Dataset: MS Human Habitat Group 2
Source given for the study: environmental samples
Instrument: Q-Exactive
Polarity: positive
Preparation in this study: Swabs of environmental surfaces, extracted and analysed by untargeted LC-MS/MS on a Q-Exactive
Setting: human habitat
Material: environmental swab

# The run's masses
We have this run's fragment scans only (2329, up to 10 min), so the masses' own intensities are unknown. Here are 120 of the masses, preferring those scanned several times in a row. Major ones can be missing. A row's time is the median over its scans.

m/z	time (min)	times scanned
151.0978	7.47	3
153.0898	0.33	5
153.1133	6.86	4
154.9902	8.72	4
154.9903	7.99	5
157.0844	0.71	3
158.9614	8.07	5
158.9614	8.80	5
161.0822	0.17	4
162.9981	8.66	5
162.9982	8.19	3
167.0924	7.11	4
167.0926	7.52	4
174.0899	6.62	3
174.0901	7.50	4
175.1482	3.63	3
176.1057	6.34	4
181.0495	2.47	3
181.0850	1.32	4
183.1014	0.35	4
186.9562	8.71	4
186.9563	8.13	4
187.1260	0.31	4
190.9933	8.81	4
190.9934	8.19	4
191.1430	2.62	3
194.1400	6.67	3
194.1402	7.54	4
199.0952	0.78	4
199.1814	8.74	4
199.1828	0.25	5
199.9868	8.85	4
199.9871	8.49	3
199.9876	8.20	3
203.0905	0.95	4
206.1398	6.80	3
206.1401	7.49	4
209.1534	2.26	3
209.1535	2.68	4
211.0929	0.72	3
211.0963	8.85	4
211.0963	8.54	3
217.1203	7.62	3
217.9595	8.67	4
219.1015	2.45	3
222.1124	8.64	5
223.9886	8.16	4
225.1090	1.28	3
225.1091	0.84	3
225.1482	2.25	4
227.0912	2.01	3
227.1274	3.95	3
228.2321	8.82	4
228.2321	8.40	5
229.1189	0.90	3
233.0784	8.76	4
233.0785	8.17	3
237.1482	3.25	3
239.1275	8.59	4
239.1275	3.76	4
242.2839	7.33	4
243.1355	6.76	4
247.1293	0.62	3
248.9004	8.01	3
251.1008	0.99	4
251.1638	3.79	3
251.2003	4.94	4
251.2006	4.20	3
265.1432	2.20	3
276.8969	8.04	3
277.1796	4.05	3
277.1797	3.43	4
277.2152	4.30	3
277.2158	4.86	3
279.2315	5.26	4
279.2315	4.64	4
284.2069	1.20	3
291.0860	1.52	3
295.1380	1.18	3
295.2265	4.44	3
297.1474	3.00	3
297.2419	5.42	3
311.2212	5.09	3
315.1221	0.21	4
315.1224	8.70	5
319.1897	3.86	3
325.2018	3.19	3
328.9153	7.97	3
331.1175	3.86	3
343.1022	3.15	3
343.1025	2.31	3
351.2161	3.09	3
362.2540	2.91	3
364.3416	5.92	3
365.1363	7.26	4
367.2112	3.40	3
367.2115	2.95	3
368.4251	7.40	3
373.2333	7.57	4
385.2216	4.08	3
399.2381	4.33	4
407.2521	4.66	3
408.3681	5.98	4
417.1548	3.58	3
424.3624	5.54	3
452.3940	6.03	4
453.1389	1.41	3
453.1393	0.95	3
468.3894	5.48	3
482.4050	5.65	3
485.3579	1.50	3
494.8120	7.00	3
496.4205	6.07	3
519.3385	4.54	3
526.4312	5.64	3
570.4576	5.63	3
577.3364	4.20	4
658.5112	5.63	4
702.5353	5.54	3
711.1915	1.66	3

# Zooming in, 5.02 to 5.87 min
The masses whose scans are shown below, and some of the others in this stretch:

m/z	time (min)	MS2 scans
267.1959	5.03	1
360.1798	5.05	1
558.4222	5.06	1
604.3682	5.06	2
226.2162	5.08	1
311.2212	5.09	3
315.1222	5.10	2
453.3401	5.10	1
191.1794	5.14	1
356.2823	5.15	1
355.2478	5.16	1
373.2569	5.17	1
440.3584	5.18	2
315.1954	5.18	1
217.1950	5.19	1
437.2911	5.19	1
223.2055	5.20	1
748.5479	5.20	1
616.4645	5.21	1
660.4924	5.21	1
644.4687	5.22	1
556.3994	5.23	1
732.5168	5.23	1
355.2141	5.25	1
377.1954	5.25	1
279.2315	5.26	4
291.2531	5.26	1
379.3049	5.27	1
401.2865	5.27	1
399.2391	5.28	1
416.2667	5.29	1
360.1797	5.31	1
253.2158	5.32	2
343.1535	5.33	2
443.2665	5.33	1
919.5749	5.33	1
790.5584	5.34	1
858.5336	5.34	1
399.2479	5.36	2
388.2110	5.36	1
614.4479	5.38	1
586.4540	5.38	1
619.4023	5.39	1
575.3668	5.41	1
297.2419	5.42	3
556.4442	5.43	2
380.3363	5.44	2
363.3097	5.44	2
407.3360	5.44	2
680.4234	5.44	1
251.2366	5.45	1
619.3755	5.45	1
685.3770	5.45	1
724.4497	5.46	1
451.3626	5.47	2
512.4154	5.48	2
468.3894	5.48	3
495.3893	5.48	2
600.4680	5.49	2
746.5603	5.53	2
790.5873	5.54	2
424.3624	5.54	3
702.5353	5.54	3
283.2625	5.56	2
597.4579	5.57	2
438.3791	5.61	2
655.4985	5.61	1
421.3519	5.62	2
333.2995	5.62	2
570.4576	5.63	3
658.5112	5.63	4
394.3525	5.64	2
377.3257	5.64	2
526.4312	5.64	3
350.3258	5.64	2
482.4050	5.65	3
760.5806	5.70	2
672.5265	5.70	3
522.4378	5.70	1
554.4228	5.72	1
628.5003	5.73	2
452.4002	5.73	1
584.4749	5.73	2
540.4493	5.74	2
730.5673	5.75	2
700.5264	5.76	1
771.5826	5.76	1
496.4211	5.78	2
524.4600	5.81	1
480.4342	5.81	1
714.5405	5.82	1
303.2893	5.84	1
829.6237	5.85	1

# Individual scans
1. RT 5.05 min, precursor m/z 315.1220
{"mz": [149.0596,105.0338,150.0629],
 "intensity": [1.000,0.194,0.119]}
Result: [M+H]+ of C18H18O5; probably Diethylene glycol dibenzoate, O=C(OCCOCCOC(=O)c1ccccc1)c1ccccc1 or a near isomer.
Peak formulas, by exact mass: 149.0596 C9H9O2+; 105.0338 C7H5O+
Ranked candidates for C18H18O5 [M+H]+: Diethylene glycol dibenzoate, O=C(OCCOCCOC(=O)c1ccccc1)c1ccccc1, p=42%; not listed, p=58%

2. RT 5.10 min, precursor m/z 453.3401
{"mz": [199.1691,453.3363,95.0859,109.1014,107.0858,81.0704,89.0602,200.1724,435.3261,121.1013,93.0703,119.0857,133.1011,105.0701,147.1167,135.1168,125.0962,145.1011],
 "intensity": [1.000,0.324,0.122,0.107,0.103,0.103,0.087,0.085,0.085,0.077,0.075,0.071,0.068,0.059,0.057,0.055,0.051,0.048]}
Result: Small ions: 147.1167 C11H15+, 135.1168 C10H15+, 133.1011 C10H13+, 121.1013 C9H13+, 119.0857 C9H11+, 109.1014 C8H13+, 107.0858 C8H11+, 105.0701 C8H9+, 95.0859 C7H11+, 93.0703 C7H9+, 89.0602 C4H9O2+, 81.0704 C6H9+. Ranked ion formulas (unconfirmed): C27H49O3S+, score 0.49.

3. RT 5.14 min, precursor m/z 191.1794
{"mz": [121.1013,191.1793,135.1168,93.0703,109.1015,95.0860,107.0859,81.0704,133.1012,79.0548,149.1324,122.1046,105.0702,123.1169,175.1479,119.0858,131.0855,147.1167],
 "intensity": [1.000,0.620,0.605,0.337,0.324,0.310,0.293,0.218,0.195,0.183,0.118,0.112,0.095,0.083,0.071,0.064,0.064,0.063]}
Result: Composition C14H23+; not identified further.
Peak formulas, by exact mass: 191.1793 C14H23+ (precursor); 175.1479 C13H19+ (CH4 lost); 149.1324 C11H17+ (C3H6 lost); 147.1167 C11H15+ (C3H8 lost); 135.1168 C10H15+ (C4H8 lost); 133.1012 C10H13+ (C4H10 lost); 123.1169 C9H15+ (C5H8 lost); 121.1013 C9H13+ (C5H10 lost); 119.0858 C9H11+ (C5H12 lost); 109.1015 C8H13+ (C6H10 lost); 107.0859 C8H11+ (C6H12 lost); 105.0702 C8H9+ (C6H14 lost); 95.0860 C7H11+ (C7H12 lost); 93.0703 C7H9+ (C7H14 lost); 81.0704 C6H9+; 79.0548 C6H7+

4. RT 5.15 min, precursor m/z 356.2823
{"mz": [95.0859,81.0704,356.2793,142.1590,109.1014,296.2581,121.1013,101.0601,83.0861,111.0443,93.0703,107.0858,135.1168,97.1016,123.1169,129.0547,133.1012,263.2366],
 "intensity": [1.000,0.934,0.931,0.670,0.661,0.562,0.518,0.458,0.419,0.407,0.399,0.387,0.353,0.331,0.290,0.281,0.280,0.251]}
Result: Small ions: 142.1590 C9H20N+, 135.1168 C10H15+, 133.1012 C10H13+, 129.0547 C6H9O3+, 123.1169 C9H15+, 121.1013 C9H13+, 111.0443 C6H7O2+, 109.1014 C8H13+, 107.0858 C8H11+, 101.0601 C5H9O2+, 97.1016 C7H13+, 95.0859 C7H11+, 93.0703 C7H9+, 83.0861 C6H11+, 81.0704 C6H9+.

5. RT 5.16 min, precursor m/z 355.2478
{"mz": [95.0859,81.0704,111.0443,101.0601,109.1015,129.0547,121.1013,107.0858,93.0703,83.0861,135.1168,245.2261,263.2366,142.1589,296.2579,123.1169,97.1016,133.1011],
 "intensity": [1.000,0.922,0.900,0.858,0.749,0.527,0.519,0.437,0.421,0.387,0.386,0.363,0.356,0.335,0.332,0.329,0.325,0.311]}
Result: Composition C20H35O5+; not identified further.
Peak formulas, by exact mass: 263.2366 C18H31O+ (C2H4O4 lost); 245.2261 C18H29+; 135.1168 C10H15+; 133.1011 C10H13+; 129.0547 C6H9O3+; 123.1169 C9H15+; 121.1013 C9H13+; 111.0443 C6H7O2+; 109.1015 C8H13+; 107.0858 C8H11+; 101.0601 C5H9O2+; 97.1016 C7H13+; 95.0859 C7H11+; 93.0703 C7H9+; 83.0861 C6H11+; 81.0704 C6H9+

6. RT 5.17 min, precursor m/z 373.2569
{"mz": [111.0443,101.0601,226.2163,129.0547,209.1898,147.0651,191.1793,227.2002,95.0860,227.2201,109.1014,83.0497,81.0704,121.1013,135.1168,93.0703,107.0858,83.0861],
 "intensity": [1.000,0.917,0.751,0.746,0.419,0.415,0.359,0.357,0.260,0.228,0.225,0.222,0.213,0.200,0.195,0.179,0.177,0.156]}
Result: Likely formula C20H36O6 ([M+H]+, ion C20H37O6+).
Peak formulas, by exact mass: 227.2002 C14H27O2+; 209.1898 C14H25O+; 191.1793 C14H23+; 147.0651 C6H11O4+; 135.1168 C10H15+; 129.0547 C6H9O3+; 121.1013 C9H13+; 111.0443 C6H7O2+; 109.1014 C8H13+; 107.0858 C8H11+; 101.0601 C5H9O2+; 95.0860 C7H11+; 93.0703 C7H9+; 83.0861 C6H11+; 83.0497 C5H7O+; 81.0704 C6H9+

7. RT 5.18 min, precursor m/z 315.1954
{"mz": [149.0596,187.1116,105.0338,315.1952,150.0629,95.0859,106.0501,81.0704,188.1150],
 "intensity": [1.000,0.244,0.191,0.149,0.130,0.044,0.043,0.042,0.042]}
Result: Composition C20H27O3+; not identified further.
Peak formulas, by exact mass: 315.1952 C20H27O3+ (precursor); 187.1116 C13H15O+; 149.0596 C9H9O2+; 105.0338 C7H5O+; 95.0859 C7H11+; 81.0704 C6H9+

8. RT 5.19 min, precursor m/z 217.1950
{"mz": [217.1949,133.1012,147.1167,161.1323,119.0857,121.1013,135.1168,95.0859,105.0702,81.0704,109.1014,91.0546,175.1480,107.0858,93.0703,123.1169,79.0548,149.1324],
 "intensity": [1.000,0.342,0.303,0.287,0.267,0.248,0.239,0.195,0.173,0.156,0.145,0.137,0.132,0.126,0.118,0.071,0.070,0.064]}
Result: Composition C16H25+; not identified further.
Peak formulas, by exact mass: 217.1949 C16H25+ (precursor); 175.1480 C13H19+ (C3H6 lost); 161.1323 C12H17+ (C4H8 lost); 149.1324 C11H17+ (C5H8 lost); 147.1167 C11H15+ (C5H10 lost); 135.1168 C10H15+ (C6H10 lost); 133.1012 C10H13+ (C6H12 lost); 123.1169 C9H15+ (C7H10 lost); 121.1013 C9H13+ (C7H12 lost); 119.0857 C9H11+ (C7H14 lost); 109.1014 C8H13+; 107.0858 C8H11+; 105.0702 C8H9+; 95.0859 C7H11+; 93.0703 C7H9+; 91.0546 C7H7+; 81.0704 C6H9+; 79.0548 C6H7+

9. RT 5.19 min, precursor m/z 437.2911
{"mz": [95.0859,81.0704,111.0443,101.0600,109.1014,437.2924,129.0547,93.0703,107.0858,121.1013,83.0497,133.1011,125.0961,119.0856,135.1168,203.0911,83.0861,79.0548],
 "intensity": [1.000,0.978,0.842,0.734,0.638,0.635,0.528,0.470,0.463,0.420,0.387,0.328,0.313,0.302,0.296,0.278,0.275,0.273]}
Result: Ion C25H41O6+; neutral C25H40O6, RDBE 6; structure open.
Peak formulas, by exact mass: 437.2924 C25H41O6+ (precursor); 203.0911 C9H15O5+; 135.1168 C10H15+; 133.1011 C10H13+; 129.0547 C6H9O3+; 121.1013 C9H13+; 119.0856 C9H11+; 111.0443 C6H7O2+; 109.1014 C8H13+; 107.0858 C8H11+; 101.0600 C5H9O2+; 95.0859 C7H11+; 93.0703 C7H9+; 83.0861 C6H11+; 83.0497 C5H7O+; 81.0704 C6H9+; 79.0548 C6H7+

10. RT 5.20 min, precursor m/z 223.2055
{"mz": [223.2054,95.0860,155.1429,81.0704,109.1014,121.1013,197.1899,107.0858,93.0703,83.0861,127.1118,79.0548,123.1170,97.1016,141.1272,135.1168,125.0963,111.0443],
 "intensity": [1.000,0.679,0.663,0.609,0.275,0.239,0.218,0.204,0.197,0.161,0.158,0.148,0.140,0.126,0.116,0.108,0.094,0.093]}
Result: Composition C15H27O+; not identified further.
Peak formulas, by exact mass: 223.2054 C15H27O+ (precursor); 197.1899 C13H25O+ (C2H2 lost); 155.1429 C10H19O+ (C5H8 lost); 141.1272 C9H17O+ (C6H10 lost); 135.1168 C10H15+ (C5H12O lost); 127.1118 C8H15O+ (C7H12 lost); 123.1170 C9H15+; 121.1013 C9H13+; 109.1014 C8H13+; 107.0858 C8H11+; 97.1016 C7H13+; 95.0860 C7H11+; 93.0703 C7H9+; 83.0861 C6H11+; 81.0704 C6H9+; 79.0548 C6H7+

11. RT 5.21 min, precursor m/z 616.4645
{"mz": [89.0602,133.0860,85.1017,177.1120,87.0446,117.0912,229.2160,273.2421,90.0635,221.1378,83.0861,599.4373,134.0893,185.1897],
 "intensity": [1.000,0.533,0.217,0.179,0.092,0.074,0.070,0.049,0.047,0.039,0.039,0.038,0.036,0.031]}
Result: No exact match. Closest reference: Polidocanol, CCCCCCCCCCCCOCCOCCOCCOCCOCCOCCOCCOCCOCCO ([M+NH4]+ 600.4681), shifted by +15.9949 (+O). (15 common, 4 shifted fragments) That gives C30H62O11 ([M+NH4]+). Treat the relationship as a lead only.
Peak formulas, by exact mass: 599.4373 C30H63O11+ (NH3 lost); 273.2421 C16H33O3+; 229.2160 C14H29O2+; 221.1378 C10H21O5+; 185.1897 C12H25O+; 177.1120 C8H17O4+; 133.0860 C6H13O3+; 117.0912 C6H13O2+; 89.0602 C4H9O2+; 87.0446 C4H7O2+; 85.1017 C6H13+; 83.0861 C6H11+

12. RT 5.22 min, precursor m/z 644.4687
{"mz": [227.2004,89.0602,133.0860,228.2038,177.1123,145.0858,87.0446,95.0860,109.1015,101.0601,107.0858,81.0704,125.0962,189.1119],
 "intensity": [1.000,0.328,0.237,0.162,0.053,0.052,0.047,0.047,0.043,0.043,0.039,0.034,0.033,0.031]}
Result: Best ion formula, uncertain: C32H67O12+. The selected precursor is its M+1 isotope peak.

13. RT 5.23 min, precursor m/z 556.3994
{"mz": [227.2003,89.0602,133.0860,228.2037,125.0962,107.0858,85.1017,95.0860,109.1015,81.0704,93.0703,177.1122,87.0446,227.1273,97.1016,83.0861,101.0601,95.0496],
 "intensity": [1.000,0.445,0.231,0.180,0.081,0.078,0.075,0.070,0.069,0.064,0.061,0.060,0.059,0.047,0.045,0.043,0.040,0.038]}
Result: Small ions: 133.0860 C6H13O3+, 109.1015 C8H13+, 107.0858 C8H11+, 95.0860 C7H11+, 93.0703 C7H9+, 89.0602 C4H9O2+, 87.0446 C4H7O2+, 85.1017 C6H13+, 81.0704 C6H9+.

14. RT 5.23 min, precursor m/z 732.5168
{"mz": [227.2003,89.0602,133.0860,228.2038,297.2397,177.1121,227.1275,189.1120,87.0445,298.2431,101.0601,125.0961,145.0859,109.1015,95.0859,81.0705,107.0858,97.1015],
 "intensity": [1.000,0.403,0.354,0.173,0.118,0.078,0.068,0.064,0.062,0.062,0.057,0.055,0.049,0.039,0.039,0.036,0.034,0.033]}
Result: Ranked ion formulas (unconfirmed): C39H75NO9P+, score 0.82. Top candidate: [M+H]+ of C39H74NO9P. Assuming C39H75NO9P+: fragment formulas: 227.2003 C14H27O2+, 227.1275 C12H19O4+, 189.1120 C9H17O4+, 145.0859 C7H13O3+, 101.0601 C5H9O2+, 87.0445 C4H7O2+.

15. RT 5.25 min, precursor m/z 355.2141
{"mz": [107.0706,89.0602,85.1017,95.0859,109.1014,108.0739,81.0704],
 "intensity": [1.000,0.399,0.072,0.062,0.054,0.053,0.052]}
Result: Tentatively 2-(2-dodecoxyethoxy)ethyl hydrogen sulfate, CCCCCCCCCCCCOCCOCCOS(=O)(=O)O or a related isomer (C16H34O6S, [M+H]+).
Peak formulas, by exact mass: 109.1014 C8H13+; 107.0706 C4H11O3+; 95.0859 C7H11+; 89.0602 C4H9O2+; 85.1017 C6H13+; 81.0704 C6H9+

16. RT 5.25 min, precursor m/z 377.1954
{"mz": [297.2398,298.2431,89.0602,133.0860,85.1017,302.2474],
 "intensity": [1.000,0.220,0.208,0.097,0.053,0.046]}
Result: Comes out with scan 15, and the two masses fit one molecule, C16H34O6S, as [M+H]+ there and [M+Na]+ here. The ion is then C16H34NaO6S+.
Peak formulas, by exact mass: 297.2398 C16H34NaO3+ (SO3 lost); 133.0860 C6H13O3+; 89.0602 C4H9O2+; 85.1017 C6H13+
Ranked candidates for C16H34O6S [M+Na]+: 2-(2-dodecoxyethoxy)ethyl hydrogen sulfate, CCCCCCCCCCCCOCCOCCOS(=O)(=O)O, p=45%; not listed, p=55%

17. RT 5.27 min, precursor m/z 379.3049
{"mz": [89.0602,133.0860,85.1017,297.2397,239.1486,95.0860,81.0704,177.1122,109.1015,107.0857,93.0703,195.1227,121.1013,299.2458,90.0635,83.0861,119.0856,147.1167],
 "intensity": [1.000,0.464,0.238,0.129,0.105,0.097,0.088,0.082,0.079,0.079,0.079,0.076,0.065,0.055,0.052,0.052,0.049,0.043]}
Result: Tentatively 2-[2-[2-[2-(2-decoxyethoxy)ethoxy]ethoxy]ethoxy]ethanol, CCCCCCCCCCOCCOCCOCCOCCOCCO or a related isomer (C20H42O6, [M+H]+). Likely class: Organooxygen compounds.
Peak formulas, by exact mass: 239.1486 C10H23O6+; 195.1227 C8H19O5+; 177.1122 C8H17O4+; 147.1167 C11H15+; 133.0860 C6H13O3+; 121.1013 C9H13+; 119.0856 C9H11+; 109.1015 C8H13+; 107.0857 C8H11+; 95.0860 C7H11+; 93.0703 C7H9+; 89.0602 C4H9O2+; 85.1017 C6H13+; 83.0861 C6H11+; 81.0704 C6H9+

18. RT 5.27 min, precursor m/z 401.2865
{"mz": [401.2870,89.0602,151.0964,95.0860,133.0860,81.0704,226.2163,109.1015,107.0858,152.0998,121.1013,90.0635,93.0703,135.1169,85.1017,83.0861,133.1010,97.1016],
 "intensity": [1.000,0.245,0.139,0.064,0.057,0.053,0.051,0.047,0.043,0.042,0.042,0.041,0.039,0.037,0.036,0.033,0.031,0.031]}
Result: Appears at about the same time as scan 17, and the two masses fit one molecule, C20H42O6, as [M+H]+ there and [M+Na]+ here. Going by this scan only: Small ions: 135.1169 C10H15+, 133.1010 C10H13+, 133.0860 C6H13O3+, 121.1013 C9H13+, 109.1015 C8H13+, 107.0858 C8H11+, 97.1016 C7H13+, 95.0860 C7H11+, 93.0703 C7H9+, 89.0602 C4H9O2+, 85.1017 C6H13+, 83.0861 C6H11+, 81.0704 C6H9+.

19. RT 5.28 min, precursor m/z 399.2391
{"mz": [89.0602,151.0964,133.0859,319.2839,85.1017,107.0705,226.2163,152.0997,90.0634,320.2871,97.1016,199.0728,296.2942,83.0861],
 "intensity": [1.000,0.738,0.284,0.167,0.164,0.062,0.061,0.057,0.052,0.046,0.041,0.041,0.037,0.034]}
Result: Tentatively 2-[2-(2-dodecoxyethoxy)ethoxy]ethyl hydrogen sulfate, CCCCCCCCCCCCOCCOCCOCCOS(=O)(=O)O or a related isomer (C18H38O7S, [M+H]+). Likely class: Organic sulfuric acids and derivatives.
Peak formulas, by exact mass: 319.2839 C18H39O4+ (SO3 lost); 151.0964 C6H15O4+; 133.0859 C6H13O3+; 107.0705 C4H11O3+; 97.1016 C7H13+; 89.0602 C4H9O2+; 85.1017 C6H13+

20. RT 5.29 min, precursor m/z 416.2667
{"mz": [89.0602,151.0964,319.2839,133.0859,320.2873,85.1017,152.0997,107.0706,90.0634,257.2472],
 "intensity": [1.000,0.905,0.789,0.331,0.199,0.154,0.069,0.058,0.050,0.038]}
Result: Appears at about the same time as scan 19, and together they fit one molecule, C18H38O7S, as [M+H]+ there and [M+NH4]+ here. [M+NH4]+ of C18H38O7S; probably 2-[2-(2-dodecoxyethoxy)ethoxy]ethyl hydrogen sulfate, CCCCCCCCCCCCOCCOCCOCCOS(=O)(=O)O or a near isomer. Likely class: Organic sulfuric acids and derivatives.
Peak formulas, by exact mass: 319.2839 C18H39O4+ (H3NO3S lost); 151.0964 C6H15O4+; 133.0859 C6H13O3+; 107.0706 C4H11O3+; 89.0602 C4H9O2+; 85.1017 C6H13+

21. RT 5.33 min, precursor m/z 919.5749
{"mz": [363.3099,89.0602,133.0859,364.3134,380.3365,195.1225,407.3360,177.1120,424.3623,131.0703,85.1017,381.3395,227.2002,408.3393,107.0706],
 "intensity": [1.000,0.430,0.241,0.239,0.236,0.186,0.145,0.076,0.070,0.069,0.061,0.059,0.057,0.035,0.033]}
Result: Small ions: 133.0859 C6H13O3+, 131.0703 C6H11O3+, 89.0602 C4H9O2+, 85.1017 C6H13+.

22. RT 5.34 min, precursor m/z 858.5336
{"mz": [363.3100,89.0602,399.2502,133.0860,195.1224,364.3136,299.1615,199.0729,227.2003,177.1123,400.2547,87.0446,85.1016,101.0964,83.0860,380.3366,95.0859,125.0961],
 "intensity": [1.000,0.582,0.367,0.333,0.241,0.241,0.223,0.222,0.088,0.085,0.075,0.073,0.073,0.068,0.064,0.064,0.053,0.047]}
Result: Small ions: 133.0860 C6H13O3+, 101.0964 C6H13O+, 95.0859 C7H11+, 89.0602 C4H9O2+, 87.0446 C4H7O2+, 85.1016 C6H13+, 83.0860 C6H11+.

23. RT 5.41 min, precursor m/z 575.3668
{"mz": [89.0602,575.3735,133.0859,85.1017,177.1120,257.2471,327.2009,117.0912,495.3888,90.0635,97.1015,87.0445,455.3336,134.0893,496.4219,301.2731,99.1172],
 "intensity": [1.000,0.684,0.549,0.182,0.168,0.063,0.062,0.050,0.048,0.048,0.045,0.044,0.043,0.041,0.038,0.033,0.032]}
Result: Small ions: 133.0859 C6H13O3+, 117.0912 C6H13O2+, 89.0602 C4H9O2+, 85.1017 C6H13+.

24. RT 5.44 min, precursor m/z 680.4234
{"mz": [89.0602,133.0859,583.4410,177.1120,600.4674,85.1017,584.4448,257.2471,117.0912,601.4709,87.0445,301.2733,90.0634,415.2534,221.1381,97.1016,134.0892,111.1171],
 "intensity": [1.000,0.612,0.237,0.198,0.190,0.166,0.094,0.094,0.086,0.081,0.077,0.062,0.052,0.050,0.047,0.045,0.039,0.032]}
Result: Tentatively CCCCCCCCCCCCOCCOCCOCCOCCOCCOCCOCCOCCOCCOS(=O)(=O)O or a related isomer (C30H62O13S, [M+NH4]+). Likely class: Organic sulfuric acids and derivatives.
Peak formulas, by exact mass: 583.4410 C30H63O10+ (H3NO3S lost); 415.2534 C18H39O10+; 301.2733 C18H37O3+; 257.2471 C16H33O2+; 221.1381 C10H21O5+; 177.1120 C8H17O4+; 133.0859 C6H13O3+; 117.0912 C6H13O2+; 97.1016 C7H13+; 89.0602 C4H9O2+; 87.0445 C4H7O2+; 85.1017 C6H13+

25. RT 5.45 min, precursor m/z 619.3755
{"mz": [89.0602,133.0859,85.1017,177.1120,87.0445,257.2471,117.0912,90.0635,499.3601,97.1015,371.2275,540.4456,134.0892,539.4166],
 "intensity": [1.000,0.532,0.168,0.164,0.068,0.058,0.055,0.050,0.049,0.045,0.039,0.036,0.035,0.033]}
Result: Small ions: 133.0859 C6H13O3+, 117.0912 C6H13O2+, 89.0602 C4H9O2+, 87.0445 C4H7O2+, 85.1017 C6H13+.

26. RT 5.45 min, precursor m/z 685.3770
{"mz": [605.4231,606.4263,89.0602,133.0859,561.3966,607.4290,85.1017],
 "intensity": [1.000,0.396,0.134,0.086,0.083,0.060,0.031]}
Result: Comes out with scan 24, and the two masses fit one molecule, C30H62O13S, as [M+NH4]+ there and [M+Na]+ here. That would make the ion C30H62NaO13S+.
Peak formulas, by exact mass: 605.4231 C30H62NaO10+ (SO3 lost); 561.3966 C28H58NaO9+; 133.0859 C6H13O3+; 89.0602 C4H9O2+
Ranked candidates for C30H62O13S [M+Na]+: CCCCCCCCCCCCOCCOCCOCCOCCOCCOCCOCCOCCOCCOS(=O)(=O)O, p=48%; not listed, p=52%

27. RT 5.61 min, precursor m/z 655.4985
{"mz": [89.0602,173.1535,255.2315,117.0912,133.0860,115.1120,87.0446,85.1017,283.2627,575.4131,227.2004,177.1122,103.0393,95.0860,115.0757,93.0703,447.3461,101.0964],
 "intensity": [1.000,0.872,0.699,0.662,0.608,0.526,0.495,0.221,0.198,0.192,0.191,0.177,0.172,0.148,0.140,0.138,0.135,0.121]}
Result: Likely formula C34H70O11 ([M+H]+, ion C34H71O11+). Likely class: Organooxygen compounds. A better scan would help confirm this.
Peak formulas, by exact mass: 283.2627 C18H35O2+; 255.2315 C16H31O2+; 227.2004 C14H27O2+; 177.1122 C8H17O4+; 173.1535 C10H21O2+; 133.0860 C6H13O3+; 117.0912 C6H13O2+; 115.1120 C7H15O+; 115.0757 C6H11O2+; 103.0393 C4H7O3+; 101.0964 C6H13O+; 95.0860 C7H11+; 93.0703 C7H9+; 89.0602 C4H9O2+; 87.0446 C4H7O2+; 85.1017 C6H13+

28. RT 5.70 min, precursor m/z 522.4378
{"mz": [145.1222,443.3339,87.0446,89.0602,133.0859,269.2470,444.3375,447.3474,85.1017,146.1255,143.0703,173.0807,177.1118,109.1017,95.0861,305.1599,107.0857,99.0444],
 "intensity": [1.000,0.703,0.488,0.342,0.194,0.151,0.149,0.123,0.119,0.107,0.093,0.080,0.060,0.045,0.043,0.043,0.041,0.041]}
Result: Best ion formula, uncertain: C28H60NO7+. This ion alone may not settle the call.
Peak formulas, by exact mass: 269.2470 C17H33O2+; 173.0807 C8H13O4+; 145.1222 C8H17O2+; 143.0703 C7H11O3+; 109.1017 C8H13+; 107.0857 C8H11+; 99.0444 C5H7O2+; 95.0861 C7H11+; 87.0446 C4H7O2+; 85.1017 C6H13+

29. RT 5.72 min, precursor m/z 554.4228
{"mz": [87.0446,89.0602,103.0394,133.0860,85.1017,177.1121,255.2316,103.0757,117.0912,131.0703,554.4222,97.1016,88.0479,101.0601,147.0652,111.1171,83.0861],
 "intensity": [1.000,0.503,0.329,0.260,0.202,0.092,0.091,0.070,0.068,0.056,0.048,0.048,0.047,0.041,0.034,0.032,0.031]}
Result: Likely formula C28H56O9 ([M+NH4]+, ion C28H60NO9+).
Peak formulas, by exact mass: 554.4222 C28H60NO9+ (precursor); 255.2316 C16H31O2+; 177.1121 C8H17O4+; 133.0860 C6H13O3+; 131.0703 C6H11O3+; 117.0912 C6H13O2+; 103.0757 C5H11O2+; 103.0394 C4H7O3+; 101.0601 C5H9O2+; 97.1016 C7H13+; 89.0602 C4H9O2+; 87.0446 C4H7O2+; 85.1017 C6H13+
Ranked candidates for C28H56O9 [M+NH4]+: CCCCCCCCCCCCOCCOCCOCCOCCOCCOCCOCCOC(C)=O, p=38%; not listed, p=62%

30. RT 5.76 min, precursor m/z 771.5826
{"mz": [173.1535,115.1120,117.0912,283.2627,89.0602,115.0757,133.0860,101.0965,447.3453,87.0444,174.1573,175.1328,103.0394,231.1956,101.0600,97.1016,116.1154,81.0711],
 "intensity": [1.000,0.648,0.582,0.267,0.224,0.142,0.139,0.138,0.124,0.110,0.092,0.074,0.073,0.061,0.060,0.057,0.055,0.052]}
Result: Likely formula C40H82O13 ([M+H]+, ion C40H83O13+). Likely class: Organooxygen compounds.
Peak formulas, by exact mass: 283.2627 C18H35O2+; 231.1956 C13H27O3+; 175.1328 C9H19O3+; 173.1535 C10H21O2+; 133.0860 C6H13O3+; 117.0912 C6H13O2+; 115.1120 C7H15O+; 115.0757 C6H11O2+; 103.0394 C4H7O3+; 101.0965 C6H13O+; 101.0600 C5H9O2+; 97.1016 C7H13+; 89.0602 C4H9O2+; 87.0444 C4H7O2+
Ranked candidates for C40H82O13 [M+H]+: CCCCOC(C)COC(C)COC(C)COC(C)COC(C)COC(C)COC(C)COC(C)COC(C)COC(C)COC(C)COC(C)CO, p=16%; CCCCOCC(C)OCC(C)OCC(C)OCC(C)OCC(C)OCC(C)OCC(C)OCC(C)OCC(C)OCC(C)OCC(C)OCC(C)O, p=15%; CCCCOCCCOCCCOCCCOCCCOCCCOCCCOCCCOCCCOCCCOCCCOCCCOCCCO, p=4%; not listed, p=65%

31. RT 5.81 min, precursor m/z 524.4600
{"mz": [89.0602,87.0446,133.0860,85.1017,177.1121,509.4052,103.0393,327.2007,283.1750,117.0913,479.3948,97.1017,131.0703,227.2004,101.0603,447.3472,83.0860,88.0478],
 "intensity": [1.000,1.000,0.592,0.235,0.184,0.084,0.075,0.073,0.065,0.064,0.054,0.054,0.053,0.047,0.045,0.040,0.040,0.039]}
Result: Small ions: 133.0860 C6H13O3+, 131.0703 C6H11O3+, 117.0913 C6H13O2+, 103.0393 C4H7O3+, 97.1017 C7H13+, 89.0602 C4H9O2+, 87.0446 C4H7O2+, 85.1017 C6H13+.

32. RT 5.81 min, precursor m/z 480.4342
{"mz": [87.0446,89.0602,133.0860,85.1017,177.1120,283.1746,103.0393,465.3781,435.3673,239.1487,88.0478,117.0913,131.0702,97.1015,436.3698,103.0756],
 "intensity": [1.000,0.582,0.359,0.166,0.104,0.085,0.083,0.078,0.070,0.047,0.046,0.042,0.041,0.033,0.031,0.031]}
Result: Small ions: 133.0860 C6H13O3+, 103.0393 C4H7O3+, 89.0602 C4H9O2+, 87.0446 C4H7O2+, 85.1017 C6H13+.

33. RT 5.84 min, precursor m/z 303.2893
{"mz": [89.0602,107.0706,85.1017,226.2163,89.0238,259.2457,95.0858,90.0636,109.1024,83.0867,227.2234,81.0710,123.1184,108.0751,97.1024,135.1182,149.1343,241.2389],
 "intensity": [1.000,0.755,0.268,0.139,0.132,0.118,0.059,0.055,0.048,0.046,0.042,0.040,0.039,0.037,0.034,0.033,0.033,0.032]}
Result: Ranked ion formulas (unconfirmed): C18H39O3+, score 0.76. Top candidate: [M+H]+ of C18H38O3. Assuming C18H39O3+: fragment formulas: 107.0706 C4H11O3+, 95.0858 C7H11+, 85.1017 C6H13+.

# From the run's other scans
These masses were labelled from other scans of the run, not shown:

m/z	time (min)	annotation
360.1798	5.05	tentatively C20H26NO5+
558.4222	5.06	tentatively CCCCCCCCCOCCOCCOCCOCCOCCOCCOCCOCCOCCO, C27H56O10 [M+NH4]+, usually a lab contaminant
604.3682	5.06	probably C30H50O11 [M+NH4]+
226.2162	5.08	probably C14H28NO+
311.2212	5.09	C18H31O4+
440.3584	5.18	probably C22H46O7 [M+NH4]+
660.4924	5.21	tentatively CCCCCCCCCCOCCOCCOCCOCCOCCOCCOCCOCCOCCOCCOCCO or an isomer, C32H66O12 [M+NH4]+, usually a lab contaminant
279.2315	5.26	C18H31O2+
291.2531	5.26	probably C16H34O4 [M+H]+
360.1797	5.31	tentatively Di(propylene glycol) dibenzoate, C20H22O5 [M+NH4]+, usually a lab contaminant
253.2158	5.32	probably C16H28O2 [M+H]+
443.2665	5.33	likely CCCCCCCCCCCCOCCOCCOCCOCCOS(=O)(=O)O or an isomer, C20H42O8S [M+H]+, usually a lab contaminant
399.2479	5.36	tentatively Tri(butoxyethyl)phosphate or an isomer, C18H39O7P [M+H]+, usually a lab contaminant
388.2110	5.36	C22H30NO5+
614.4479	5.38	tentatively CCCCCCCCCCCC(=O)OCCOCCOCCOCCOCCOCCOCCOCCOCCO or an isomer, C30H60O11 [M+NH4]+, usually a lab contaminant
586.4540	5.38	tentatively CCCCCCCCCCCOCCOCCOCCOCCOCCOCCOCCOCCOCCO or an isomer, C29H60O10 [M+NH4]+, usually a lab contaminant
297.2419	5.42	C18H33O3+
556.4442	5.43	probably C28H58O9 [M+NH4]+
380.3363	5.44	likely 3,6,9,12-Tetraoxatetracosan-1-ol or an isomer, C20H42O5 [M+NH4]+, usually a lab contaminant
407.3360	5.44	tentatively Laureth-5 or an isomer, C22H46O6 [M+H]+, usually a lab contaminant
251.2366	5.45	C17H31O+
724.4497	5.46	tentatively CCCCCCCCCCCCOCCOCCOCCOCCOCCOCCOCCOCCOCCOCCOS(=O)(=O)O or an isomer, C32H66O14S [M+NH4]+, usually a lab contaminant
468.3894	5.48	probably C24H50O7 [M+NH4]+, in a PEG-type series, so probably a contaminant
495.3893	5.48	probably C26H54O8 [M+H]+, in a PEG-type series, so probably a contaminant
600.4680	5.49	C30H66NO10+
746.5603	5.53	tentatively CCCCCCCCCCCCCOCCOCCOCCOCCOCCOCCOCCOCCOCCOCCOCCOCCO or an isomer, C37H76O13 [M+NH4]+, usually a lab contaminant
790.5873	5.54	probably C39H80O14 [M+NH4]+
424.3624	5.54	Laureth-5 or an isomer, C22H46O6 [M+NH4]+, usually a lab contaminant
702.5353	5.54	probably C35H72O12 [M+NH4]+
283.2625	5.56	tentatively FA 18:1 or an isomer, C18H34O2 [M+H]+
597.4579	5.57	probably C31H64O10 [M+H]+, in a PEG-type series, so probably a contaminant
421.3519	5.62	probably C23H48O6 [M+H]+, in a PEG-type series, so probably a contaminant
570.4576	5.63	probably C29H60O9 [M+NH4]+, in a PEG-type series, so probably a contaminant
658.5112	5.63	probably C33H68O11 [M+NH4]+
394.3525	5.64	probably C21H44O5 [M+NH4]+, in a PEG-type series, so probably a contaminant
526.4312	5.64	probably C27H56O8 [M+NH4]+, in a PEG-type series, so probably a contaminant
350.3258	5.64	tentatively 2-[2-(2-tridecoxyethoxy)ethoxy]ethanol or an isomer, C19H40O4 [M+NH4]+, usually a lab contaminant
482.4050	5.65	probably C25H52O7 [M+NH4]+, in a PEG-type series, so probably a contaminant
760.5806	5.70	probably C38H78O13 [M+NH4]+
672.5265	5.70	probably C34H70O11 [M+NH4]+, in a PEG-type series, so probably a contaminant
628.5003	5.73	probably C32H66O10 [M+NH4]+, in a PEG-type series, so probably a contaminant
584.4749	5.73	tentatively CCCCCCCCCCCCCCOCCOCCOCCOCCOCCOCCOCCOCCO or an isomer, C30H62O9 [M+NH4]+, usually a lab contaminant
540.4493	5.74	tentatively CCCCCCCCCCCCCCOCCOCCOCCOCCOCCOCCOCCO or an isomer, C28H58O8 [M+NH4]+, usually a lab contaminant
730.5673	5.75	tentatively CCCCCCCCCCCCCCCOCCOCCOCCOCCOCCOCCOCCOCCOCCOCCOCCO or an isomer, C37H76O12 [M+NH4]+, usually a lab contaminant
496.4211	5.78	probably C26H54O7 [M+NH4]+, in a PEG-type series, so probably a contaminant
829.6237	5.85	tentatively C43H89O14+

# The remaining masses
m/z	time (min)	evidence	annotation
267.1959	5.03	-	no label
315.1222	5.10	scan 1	likely Diethylene glycol dibenzoate or an isomer, C18H18O5 [M+H]+, usually a lab contaminant
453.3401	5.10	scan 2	no label
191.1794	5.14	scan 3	C14H23+
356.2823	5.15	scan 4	no label
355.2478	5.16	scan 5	C20H35O5+
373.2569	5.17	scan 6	probably C20H36O6 [M+H]+
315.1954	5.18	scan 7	C20H27O3+
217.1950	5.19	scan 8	C16H25+
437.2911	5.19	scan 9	C25H41O6+
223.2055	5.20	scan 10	C15H27O+
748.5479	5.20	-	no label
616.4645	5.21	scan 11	probably C30H62O11 [M+NH4]+
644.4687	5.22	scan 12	perhaps an isotope peak of C32H67O12+
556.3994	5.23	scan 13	no label
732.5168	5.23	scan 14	no label
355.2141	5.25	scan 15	tentatively 2-(2-dodecoxyethoxy)ethyl hydrogen sulfate or an isomer, C16H34O6S [M+H]+, usually a lab contaminant
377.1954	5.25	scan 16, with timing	probably [M+Na]+ of the molecule that gives 355.2141 (tentatively 2-(2-dodecoxyethoxy)ethyl hydrogen sulfate or an isomer), usually a lab contaminant
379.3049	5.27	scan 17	tentatively 2-[2-[2-[2-(2-decoxyethoxy)ethoxy]ethoxy]ethoxy]ethanol or an isomer, C20H42O6 [M+H]+, usually a lab contaminant
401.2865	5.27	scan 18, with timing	probably [M+Na]+ of the molecule that gives 379.3049 (C20H42O6), usually a lab contaminant
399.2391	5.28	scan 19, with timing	probably [M+H]+ of the molecule that gives 416.2667 (C18H38O7S), usually a lab contaminant
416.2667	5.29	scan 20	likely 2-[2-(2-dodecoxyethoxy)ethoxy]ethyl hydrogen sulfate or an isomer, C18H38O7S [M+NH4]+, usually a lab contaminant
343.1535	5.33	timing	probably [M+H]+ of the molecule that gives 360.1797 (tentatively Di(propylene glycol) dibenzoate), usually a lab contaminant
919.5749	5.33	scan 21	no label
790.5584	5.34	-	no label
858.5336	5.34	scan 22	no label
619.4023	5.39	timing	probably [M+Na]+ of the molecule that gives 614.4479 (tentatively CCCCCCCCCCCC(=O)OCCOCCOCCOCCOCCOCCOCCOCCOCCO or an isomer), usually a lab contaminant
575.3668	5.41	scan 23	no label
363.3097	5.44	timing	probably [M+H]+ of the molecule that gives 380.3363 (likely 3,6,9,12-Tetraoxatetracosan-1-ol or an isomer), usually a lab contaminant
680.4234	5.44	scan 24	tentatively CCCCCCCCCCCCOCCOCCOCCOCCOCCOCCOCCOCCOCCOS(=O)(=O)O or an isomer, C30H62O13S [M+NH4]+, usually a lab contaminant
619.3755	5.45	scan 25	no label
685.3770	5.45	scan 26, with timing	probably [M+Na]+ of the molecule that gives 680.4234 (C30H62O13S), usually a lab contaminant
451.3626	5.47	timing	probably [M+H]+ of the molecule that gives 468.3894 (C24H50O7), in a PEG-type series, so probably a contaminant
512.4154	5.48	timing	probably [M+NH4]+ of the molecule that gives 495.3893 (C26H54O8), in a PEG-type series, so probably a contaminant
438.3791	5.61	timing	probably [M+NH4]+ of the molecule that gives 421.3519 (C23H48O6), in a PEG-type series, so probably a contaminant
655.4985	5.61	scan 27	probably C34H70O11 [M+H]+
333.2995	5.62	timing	probably [M+H]+ of the molecule that gives 350.3258 (tentatively 2-[2-(2-tridecoxyethoxy)ethoxy]ethanol or an isomer), usually a lab contaminant
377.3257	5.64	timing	probably [M+H]+ of the molecule that gives 394.3525 (C21H44O5), in a PEG-type series, so probably a contaminant
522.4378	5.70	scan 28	tentatively C28H60NO7+
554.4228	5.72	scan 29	probably C28H56O9 [M+NH4]+
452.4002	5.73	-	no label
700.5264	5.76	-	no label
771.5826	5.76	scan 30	probably C40H82O13 [M+H]+
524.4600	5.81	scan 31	no label
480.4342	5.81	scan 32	no label
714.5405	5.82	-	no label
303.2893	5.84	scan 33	no label

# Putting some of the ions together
- At 5.25 min, 2 masses probably come from one molecule, tentatively 2-(2-dodecoxyethoxy)ethyl hydrogen sulfate or an isomer (C16H34O6S), usually a lab contaminant: 355.2141 [M+H]+ and 377.1954 [M+Na]+.
- At 5.27 min, 2 masses probably come from one molecule, tentatively 2-[2-[2-[2-(2-decoxyethoxy)ethoxy]ethoxy]ethoxy]ethanol or an isomer (C20H42O6), usually a lab contaminant: 379.3049 [M+H]+ and 401.2865 [M+Na]+.
- At 5.29 min, 2 masses probably come from one molecule, likely 2-[2-(2-dodecoxyethoxy)ethoxy]ethyl hydrogen sulfate or an isomer (C18H38O7S), usually a lab contaminant: 416.2667 [M+NH4]+ and 399.2391 [M+H]+.
- At 5.31 min, 2 masses probably come from one molecule, tentatively Di(propylene glycol) dibenzoate (C20H22O5), usually a lab contaminant: 360.1797 [M+NH4]+ and 343.1535 [M+H]+.
- At 5.38 min, 2 masses probably come from one molecule, tentatively CCCCCCCCCCCC(=O)OCCOCCOCCOCCOCCOCCOCCOCCOCCO or an isomer (C30H60O11), usually a lab contaminant: 614.4479 [M+NH4]+ and 619.4023 [M+Na]+.
- At 5.44 min, 2 masses probably come from one molecule, likely 3,6,9,12-Tetraoxatetracosan-1-ol or an isomer (C20H42O5), usually a lab contaminant: 380.3363 [M+NH4]+ and 363.3097 [M+H]+.
- At 5.44 min, 2 masses probably come from one molecule, tentatively CCCCCCCCCCCCOCCOCCOCCOCCOCCOCCOCCOCCOCCOS(=O)(=O)O or an isomer (C30H62O13S), usually a lab contaminant: 680.4234 [M+NH4]+ and 685.3770 [M+Na]+.
- At 5.48 min, 2 masses probably come from one molecule, C24H50O7, in a PEG-type series, so probably a contaminant: 468.3894 [M+NH4]+ and 451.3626 [M+H]+.
- At 5.48 min, 2 masses probably come from one molecule, C26H54O8, in a PEG-type series, so probably a contaminant: 495.3893 [M+H]+ and 512.4154 [M+NH4]+.
- At 5.62 min, 2 masses probably come from one molecule, C23H48O6, in a PEG-type series, so probably a contaminant: 421.3519 [M+H]+ and 438.3791 [M+NH4]+.
- At 5.64 min, 2 masses probably come from one molecule, C21H44O5, in a PEG-type series, so probably a contaminant: 394.3525 [M+NH4]+ and 377.3257 [M+H]+.
- At 5.64 min, 2 masses probably come from one molecule, tentatively 2-[2-(2-tridecoxyethoxy)ethoxy]ethanol or an isomer (C19H40O4), usually a lab contaminant: 350.3258 [M+NH4]+ and 333.2995 [M+H]+.